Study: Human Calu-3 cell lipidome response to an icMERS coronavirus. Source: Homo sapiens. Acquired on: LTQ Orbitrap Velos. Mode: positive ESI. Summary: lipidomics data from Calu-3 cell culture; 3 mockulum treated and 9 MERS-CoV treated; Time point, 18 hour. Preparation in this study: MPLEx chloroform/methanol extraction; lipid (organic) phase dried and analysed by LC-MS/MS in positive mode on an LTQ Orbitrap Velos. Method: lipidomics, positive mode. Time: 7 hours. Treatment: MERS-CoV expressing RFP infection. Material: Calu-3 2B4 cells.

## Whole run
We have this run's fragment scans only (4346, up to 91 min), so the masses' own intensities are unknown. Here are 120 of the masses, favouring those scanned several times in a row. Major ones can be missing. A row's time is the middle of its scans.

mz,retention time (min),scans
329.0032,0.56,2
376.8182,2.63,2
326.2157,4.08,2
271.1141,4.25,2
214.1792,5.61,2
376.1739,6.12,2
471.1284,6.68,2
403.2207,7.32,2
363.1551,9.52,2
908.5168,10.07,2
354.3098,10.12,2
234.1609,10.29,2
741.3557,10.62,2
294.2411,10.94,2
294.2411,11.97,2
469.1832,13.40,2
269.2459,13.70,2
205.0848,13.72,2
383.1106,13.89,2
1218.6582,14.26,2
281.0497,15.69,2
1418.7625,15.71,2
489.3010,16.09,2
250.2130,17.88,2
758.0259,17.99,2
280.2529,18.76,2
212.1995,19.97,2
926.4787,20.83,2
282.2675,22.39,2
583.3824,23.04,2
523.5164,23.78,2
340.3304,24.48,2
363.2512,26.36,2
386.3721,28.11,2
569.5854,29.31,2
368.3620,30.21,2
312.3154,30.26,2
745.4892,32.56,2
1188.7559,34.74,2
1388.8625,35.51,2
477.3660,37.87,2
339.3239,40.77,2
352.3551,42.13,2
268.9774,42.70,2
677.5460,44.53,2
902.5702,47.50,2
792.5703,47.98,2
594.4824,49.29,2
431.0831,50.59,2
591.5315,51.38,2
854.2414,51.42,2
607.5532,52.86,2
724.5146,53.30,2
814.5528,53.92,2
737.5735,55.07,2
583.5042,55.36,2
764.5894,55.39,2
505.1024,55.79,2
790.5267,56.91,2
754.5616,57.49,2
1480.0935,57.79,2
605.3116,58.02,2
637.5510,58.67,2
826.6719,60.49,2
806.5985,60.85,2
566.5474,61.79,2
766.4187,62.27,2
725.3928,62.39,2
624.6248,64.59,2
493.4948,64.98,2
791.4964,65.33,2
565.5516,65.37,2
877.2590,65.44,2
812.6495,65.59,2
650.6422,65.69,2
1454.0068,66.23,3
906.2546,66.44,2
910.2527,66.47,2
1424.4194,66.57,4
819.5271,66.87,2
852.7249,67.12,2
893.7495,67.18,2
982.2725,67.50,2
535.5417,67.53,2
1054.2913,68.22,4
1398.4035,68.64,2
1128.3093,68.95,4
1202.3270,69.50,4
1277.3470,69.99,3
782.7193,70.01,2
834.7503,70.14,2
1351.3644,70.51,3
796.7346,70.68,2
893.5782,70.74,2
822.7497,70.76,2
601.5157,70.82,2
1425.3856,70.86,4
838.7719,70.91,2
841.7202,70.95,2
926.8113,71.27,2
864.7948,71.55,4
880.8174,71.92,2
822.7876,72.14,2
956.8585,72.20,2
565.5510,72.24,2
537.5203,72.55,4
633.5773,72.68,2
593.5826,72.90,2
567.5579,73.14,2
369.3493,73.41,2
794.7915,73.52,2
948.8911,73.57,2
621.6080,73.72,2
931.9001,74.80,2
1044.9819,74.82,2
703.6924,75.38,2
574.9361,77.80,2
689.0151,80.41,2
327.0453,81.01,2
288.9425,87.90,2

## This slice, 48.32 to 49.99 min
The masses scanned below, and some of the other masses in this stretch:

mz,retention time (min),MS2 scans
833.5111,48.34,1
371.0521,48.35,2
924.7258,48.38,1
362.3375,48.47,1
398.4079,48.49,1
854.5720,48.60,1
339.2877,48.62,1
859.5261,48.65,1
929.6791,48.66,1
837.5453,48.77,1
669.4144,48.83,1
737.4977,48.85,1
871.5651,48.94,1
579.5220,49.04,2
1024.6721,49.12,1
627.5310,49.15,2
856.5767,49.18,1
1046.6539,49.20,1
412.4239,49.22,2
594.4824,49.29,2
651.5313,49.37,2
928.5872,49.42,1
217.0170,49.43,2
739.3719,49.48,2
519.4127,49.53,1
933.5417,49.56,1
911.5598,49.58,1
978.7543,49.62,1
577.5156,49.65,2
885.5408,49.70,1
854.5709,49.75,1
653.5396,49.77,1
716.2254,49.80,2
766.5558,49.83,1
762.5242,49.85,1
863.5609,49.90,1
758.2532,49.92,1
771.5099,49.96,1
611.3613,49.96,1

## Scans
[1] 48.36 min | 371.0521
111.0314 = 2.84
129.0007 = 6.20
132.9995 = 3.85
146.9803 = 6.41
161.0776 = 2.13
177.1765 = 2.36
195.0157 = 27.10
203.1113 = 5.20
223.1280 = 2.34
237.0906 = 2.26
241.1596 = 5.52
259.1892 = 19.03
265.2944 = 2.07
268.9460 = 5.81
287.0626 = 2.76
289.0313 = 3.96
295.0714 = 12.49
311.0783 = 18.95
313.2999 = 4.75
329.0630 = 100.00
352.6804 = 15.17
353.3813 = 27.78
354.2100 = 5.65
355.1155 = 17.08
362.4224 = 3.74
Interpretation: Reads as metal adduct ion. This scan alone may not settle the call. (p = 0.76)

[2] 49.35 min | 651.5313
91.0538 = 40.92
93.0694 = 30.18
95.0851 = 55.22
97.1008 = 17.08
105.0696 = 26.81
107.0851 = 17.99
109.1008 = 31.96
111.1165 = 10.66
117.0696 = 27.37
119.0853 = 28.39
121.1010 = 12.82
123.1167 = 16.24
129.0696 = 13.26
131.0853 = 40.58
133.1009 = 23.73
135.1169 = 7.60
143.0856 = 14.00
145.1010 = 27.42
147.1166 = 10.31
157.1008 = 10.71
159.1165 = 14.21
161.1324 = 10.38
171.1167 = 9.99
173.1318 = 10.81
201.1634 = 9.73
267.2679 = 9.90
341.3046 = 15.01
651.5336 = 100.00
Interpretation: Ion C43H71O4+, likely [M+H-H2O]+ of C43H72O5; structure open. (p = 0.95). Class: Glycerolipids.
Annotated peaks: 91.0538: C7H7+ | 93.0694: C7H9+ | 95.0851: C7H11+ | 97.1008: C7H13+ | 105.0696: C8H9+ | 107.0851: C8H11+ | 109.1008: C8H13+ | 111.1165: C8H15+ | 117.0696: C9H9+ | 119.0853: C9H11+ | 121.1010: C9H13+ | 123.1167: C9H15+ | 129.0696: C10H9+ | 131.0853: C10H11+ | 133.1009: C10H13+ | 135.1169: C10H15+ | 143.0856: C11H11+ | 145.1010: C11H13+ | 147.1166: C11H15+ | 157.1008: C12H13+ | 159.1165: C12H15+ | 161.1324: C12H17+ | 171.1167: C13H15+ | 173.1318: C13H17+ | 201.1634: C15H21+ | 267.2679: C18H35O+ | 341.3046: C21H41O3+ | 651.5336: precursor

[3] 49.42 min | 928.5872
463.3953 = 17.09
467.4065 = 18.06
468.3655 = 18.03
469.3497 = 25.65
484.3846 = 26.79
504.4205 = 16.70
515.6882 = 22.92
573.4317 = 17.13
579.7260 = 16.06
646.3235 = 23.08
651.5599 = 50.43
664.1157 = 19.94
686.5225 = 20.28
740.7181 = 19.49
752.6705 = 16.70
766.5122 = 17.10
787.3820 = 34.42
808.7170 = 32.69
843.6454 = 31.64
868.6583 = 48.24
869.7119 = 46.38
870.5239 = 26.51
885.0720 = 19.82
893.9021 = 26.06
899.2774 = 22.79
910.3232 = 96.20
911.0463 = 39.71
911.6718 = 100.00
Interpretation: Ion formula probably C49H87NO13P+. This scan alone may not settle the call. Some main peaks are unassigned, so the spectrum may be mixed.

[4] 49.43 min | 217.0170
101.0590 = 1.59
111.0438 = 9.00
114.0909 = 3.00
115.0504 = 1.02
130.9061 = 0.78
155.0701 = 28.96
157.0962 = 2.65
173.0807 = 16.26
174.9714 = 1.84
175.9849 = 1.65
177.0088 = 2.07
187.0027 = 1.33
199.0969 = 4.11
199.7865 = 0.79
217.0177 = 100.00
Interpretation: Fragments with one fitting formula: 111.0438 C6H7O2+. Formula: undetermined. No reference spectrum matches.

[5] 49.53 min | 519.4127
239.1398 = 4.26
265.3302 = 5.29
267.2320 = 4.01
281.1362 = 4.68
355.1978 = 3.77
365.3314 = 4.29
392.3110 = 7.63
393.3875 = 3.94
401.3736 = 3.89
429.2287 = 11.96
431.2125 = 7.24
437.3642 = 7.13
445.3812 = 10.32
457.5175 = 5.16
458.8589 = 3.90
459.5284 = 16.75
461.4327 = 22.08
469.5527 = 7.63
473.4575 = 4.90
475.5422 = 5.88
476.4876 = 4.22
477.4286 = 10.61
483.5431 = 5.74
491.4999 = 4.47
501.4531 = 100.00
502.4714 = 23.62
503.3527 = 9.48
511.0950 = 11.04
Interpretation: Ion formula probably C31H55N2O4+. This scan alone may not settle the call.

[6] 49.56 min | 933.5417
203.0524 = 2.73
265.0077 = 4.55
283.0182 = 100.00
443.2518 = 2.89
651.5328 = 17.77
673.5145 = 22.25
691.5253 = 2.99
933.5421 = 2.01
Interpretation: Lipid PI 40:6 (C49H83O13P, [M+Na]+); chains and positions are not fixed. (p = 0.98).
Annotated peaks: 265.0077: C6H11NaO8P+ | 283.0182: C6H13NaO9P+ | 933.5421: precursor

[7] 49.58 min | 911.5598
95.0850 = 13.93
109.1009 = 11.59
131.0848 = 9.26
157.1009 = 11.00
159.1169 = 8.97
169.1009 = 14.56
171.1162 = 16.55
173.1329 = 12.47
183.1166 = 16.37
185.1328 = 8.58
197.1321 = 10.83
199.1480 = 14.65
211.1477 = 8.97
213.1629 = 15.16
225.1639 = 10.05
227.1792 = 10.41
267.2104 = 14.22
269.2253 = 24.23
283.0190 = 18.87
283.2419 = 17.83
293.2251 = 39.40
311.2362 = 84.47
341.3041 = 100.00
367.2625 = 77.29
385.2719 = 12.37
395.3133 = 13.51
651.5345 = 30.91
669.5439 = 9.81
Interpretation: Appears at about the same time as scan 6, and the two masses fit one molecule, C49H83O13P, as [M+Na]+ there and [M+H]+ here. So this ion is probably C49H84O13P+.
Annotated peaks: 95.0850: C7H11+ | 109.1009: C8H13+ | 131.0848: C10H11+ | 157.1009: C12H13+ | 159.1169: C12H15+ | 169.1009: C13H13+ | 171.1162: C13H15+ | 173.1329: C13H17+ | 183.1166: C14H15+ | 185.1328: C14H17+ | 197.1321: C15H17+ | 199.1480: C15H19+ | 211.1477: C16H19+ | 213.1629: C16H21+ | 225.1639: C17H21+ | 227.1792: C17H23+ | 267.2104: C20H27+ | 269.2253: C20H29+ | 283.2419: C21H31+ | 293.2251: C22H29+ | 311.2362: C22H31O+ | 341.3041: C21H41O3+ | 367.2625: C25H35O2+ | 395.3133: C24H43O4+ | 651.5345: C43H71O4+

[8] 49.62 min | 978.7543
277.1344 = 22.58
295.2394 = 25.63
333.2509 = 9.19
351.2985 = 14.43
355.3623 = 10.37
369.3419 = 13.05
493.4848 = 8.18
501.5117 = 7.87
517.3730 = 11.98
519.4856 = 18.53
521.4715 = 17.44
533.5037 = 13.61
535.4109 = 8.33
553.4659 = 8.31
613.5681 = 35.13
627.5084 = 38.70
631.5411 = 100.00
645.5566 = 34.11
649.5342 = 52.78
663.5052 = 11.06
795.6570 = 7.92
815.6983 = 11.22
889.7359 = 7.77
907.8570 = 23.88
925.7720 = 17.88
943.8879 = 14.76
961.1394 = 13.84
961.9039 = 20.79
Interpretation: Ion formula probably C57H104NO11+. This scan alone may not settle the call.

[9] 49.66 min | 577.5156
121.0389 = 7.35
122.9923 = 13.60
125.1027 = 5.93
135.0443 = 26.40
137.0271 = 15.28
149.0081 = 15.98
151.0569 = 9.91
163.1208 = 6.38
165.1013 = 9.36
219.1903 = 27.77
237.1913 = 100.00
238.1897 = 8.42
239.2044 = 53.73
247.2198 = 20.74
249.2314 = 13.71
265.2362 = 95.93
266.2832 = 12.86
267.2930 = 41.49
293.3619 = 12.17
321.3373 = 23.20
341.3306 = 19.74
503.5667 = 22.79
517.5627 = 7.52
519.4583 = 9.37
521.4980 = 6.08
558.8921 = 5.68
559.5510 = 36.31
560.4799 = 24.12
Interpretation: Ion formula C37H69O4+; adduct and structure open. This scan alone may not settle the call.

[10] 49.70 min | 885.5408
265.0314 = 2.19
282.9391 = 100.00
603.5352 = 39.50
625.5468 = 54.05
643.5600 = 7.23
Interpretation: Ion formula probably C45H83NaO13P+. Some main peaks are unassigned, so the spectrum may be mixed.

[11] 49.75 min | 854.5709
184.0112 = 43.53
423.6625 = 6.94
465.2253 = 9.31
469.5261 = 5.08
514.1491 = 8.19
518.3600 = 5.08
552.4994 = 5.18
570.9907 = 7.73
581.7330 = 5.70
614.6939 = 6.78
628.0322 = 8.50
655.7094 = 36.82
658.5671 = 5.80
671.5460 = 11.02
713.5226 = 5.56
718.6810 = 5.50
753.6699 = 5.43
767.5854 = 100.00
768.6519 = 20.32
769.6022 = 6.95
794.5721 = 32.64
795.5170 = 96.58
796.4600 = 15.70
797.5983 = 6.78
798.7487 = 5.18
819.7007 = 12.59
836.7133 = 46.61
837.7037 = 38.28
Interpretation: Ion formula probably C43H85NO13P+. Another ion of the same compound would help confirm this. Some main peaks are unassigned, so the spectrum may be mixed.

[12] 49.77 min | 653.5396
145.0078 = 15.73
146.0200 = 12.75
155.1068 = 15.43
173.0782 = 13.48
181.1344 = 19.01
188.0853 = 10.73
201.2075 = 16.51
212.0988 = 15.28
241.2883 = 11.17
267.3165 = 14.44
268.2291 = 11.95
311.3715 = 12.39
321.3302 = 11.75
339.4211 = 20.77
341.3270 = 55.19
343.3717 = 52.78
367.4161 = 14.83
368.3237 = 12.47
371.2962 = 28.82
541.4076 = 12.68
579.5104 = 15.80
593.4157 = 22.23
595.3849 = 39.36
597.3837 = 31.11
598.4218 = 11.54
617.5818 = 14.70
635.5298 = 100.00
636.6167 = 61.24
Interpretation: Losses from the precursor: H2O to 635.5298. Fragments with one fitting formula: 155.1068 C9H15O2+. Formula: undetermined. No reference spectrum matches.

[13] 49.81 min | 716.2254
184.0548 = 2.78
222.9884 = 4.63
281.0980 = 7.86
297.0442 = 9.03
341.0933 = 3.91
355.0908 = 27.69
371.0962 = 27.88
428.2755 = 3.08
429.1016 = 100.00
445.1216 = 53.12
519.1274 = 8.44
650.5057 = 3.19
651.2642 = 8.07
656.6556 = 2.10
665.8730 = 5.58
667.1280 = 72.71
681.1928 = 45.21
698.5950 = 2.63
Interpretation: Reads as siloxane background ion. This scan alone may not settle the call. (p = 0.93)

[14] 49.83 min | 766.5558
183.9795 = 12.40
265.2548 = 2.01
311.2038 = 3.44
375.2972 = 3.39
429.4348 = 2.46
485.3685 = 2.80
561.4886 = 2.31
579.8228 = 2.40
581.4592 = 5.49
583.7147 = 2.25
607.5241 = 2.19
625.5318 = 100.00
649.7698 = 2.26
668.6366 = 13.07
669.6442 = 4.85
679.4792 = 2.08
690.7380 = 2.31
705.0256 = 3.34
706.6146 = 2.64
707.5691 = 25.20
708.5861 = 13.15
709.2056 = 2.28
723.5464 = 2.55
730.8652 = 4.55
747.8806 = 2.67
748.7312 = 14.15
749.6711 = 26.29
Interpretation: Ion C40H81NO10P+, likely [M+NH4]+ of C40H77O10P; structure open. (p = 0.74). Class: Glycerophospholipids.
Annotated peaks: 625.5318: C38H74O4P+

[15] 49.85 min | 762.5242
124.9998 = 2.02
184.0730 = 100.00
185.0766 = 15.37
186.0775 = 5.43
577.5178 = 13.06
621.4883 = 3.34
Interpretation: Ion C40H77NO10P+, likely [M+H]+ of C40H76NO10P; structure open. (p = 0.97). Class: Glycerophospholipids.
Annotated peaks: 184.0730: C5H15NO4P+ | 577.5178: C37H69O4+

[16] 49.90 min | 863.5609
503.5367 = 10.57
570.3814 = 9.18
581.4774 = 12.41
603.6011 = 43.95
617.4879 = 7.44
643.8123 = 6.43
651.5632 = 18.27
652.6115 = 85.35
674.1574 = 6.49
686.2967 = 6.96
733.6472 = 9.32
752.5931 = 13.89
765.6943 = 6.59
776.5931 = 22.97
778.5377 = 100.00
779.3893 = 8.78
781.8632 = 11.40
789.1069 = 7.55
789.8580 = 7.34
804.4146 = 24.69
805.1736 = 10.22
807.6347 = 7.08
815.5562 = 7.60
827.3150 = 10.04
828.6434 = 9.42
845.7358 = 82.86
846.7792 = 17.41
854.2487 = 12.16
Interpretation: Ion formula probably C45H84O13P+. Another ion of the same compound would help confirm this.

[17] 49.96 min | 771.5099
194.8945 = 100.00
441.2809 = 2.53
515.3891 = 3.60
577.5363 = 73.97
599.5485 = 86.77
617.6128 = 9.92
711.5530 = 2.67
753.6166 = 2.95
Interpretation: Ion formula probably C40H77NaO10P+. Another ion of the same compound would help confirm this.

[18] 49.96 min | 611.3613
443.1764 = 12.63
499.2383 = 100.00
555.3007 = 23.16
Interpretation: Ion formula probably C40H52O3P+. (p = 0.66). Class: Benzene and substituted derivatives.
Possible structures for C40H51O3P [M+H]+ (probability): CC(C)(C)c1ccc(OP(Oc2ccc(-c3ccccc3)cc2)Oc2ccc(C(C)(C)C)cc2C(C)(C)C)c(C(C)(C)C)c1 (in silico) (0.10) | none of these (0.90)
Annotated peaks: 443.1764: C28H28O3P+ | 499.2383: C32H36O3P+ | 555.3007: C36H44O3P+ (C4H8 lost)

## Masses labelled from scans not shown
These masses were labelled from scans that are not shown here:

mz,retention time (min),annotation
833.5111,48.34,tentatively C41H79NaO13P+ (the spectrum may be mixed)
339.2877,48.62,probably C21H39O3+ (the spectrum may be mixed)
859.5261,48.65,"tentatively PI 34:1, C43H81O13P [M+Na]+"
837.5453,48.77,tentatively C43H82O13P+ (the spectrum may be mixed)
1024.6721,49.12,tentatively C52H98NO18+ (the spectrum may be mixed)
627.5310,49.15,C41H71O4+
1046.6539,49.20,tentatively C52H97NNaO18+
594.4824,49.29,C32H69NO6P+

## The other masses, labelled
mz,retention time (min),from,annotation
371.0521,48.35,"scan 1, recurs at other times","probably a metal adduct ion (perhaps background, or a peak's tail)"
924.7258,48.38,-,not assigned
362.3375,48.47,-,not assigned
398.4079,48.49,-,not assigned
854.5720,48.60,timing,probably [M+NH4]+ of the molecule that gives 859.5261 (tentatively PI 34:1)
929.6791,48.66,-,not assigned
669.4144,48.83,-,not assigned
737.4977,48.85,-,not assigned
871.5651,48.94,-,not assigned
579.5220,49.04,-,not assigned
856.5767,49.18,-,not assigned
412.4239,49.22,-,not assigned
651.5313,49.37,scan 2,probably C43H72O5 [M+H-H2O]+
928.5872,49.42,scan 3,tentatively C49H87NO13P+ (the spectrum may be mixed)
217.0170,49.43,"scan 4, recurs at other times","not assigned (perhaps background, or a peak's tail)"
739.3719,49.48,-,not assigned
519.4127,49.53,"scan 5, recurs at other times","tentatively C31H55N2O4+ (perhaps background, or a peak's tail)"
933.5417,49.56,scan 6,"PI 40:6, C49H83O13P [M+Na]+"
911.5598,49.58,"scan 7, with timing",probably [M+H]+ of the molecule that gives 933.5417 (PI 40:6)
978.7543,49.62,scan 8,tentatively C57H104NO11+
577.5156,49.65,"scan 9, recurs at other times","probably C37H69O4+ (perhaps background, or a peak's tail)"
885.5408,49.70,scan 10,tentatively C45H83NaO13P+ (the spectrum may be mixed)
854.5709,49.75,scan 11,tentatively C43H85NO13P+ (the spectrum may be mixed)
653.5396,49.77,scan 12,not assigned
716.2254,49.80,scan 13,probably a siloxane background ion
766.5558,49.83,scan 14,probably C40H77O10P [M+NH4]+
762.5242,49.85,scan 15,probably C40H76NO10P [M+H]+
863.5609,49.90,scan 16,tentatively C45H84O13P+
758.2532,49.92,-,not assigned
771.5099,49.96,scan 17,tentatively C40H77NaO10P+
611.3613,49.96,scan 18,tentatively C40H52O3P+

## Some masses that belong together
- At 48.65 min, 2 masses probably come from one molecule, tentatively PI 34:1 (C43H81O13P): 859.5261 [M+Na]+ and 854.5720 [M+NH4]+.
- At 49.56 min, 2 masses probably come from one molecule, PI 40:6 (C49H83O13P): 933.5417 [M+Na]+ and 911.5598 [M+H]+.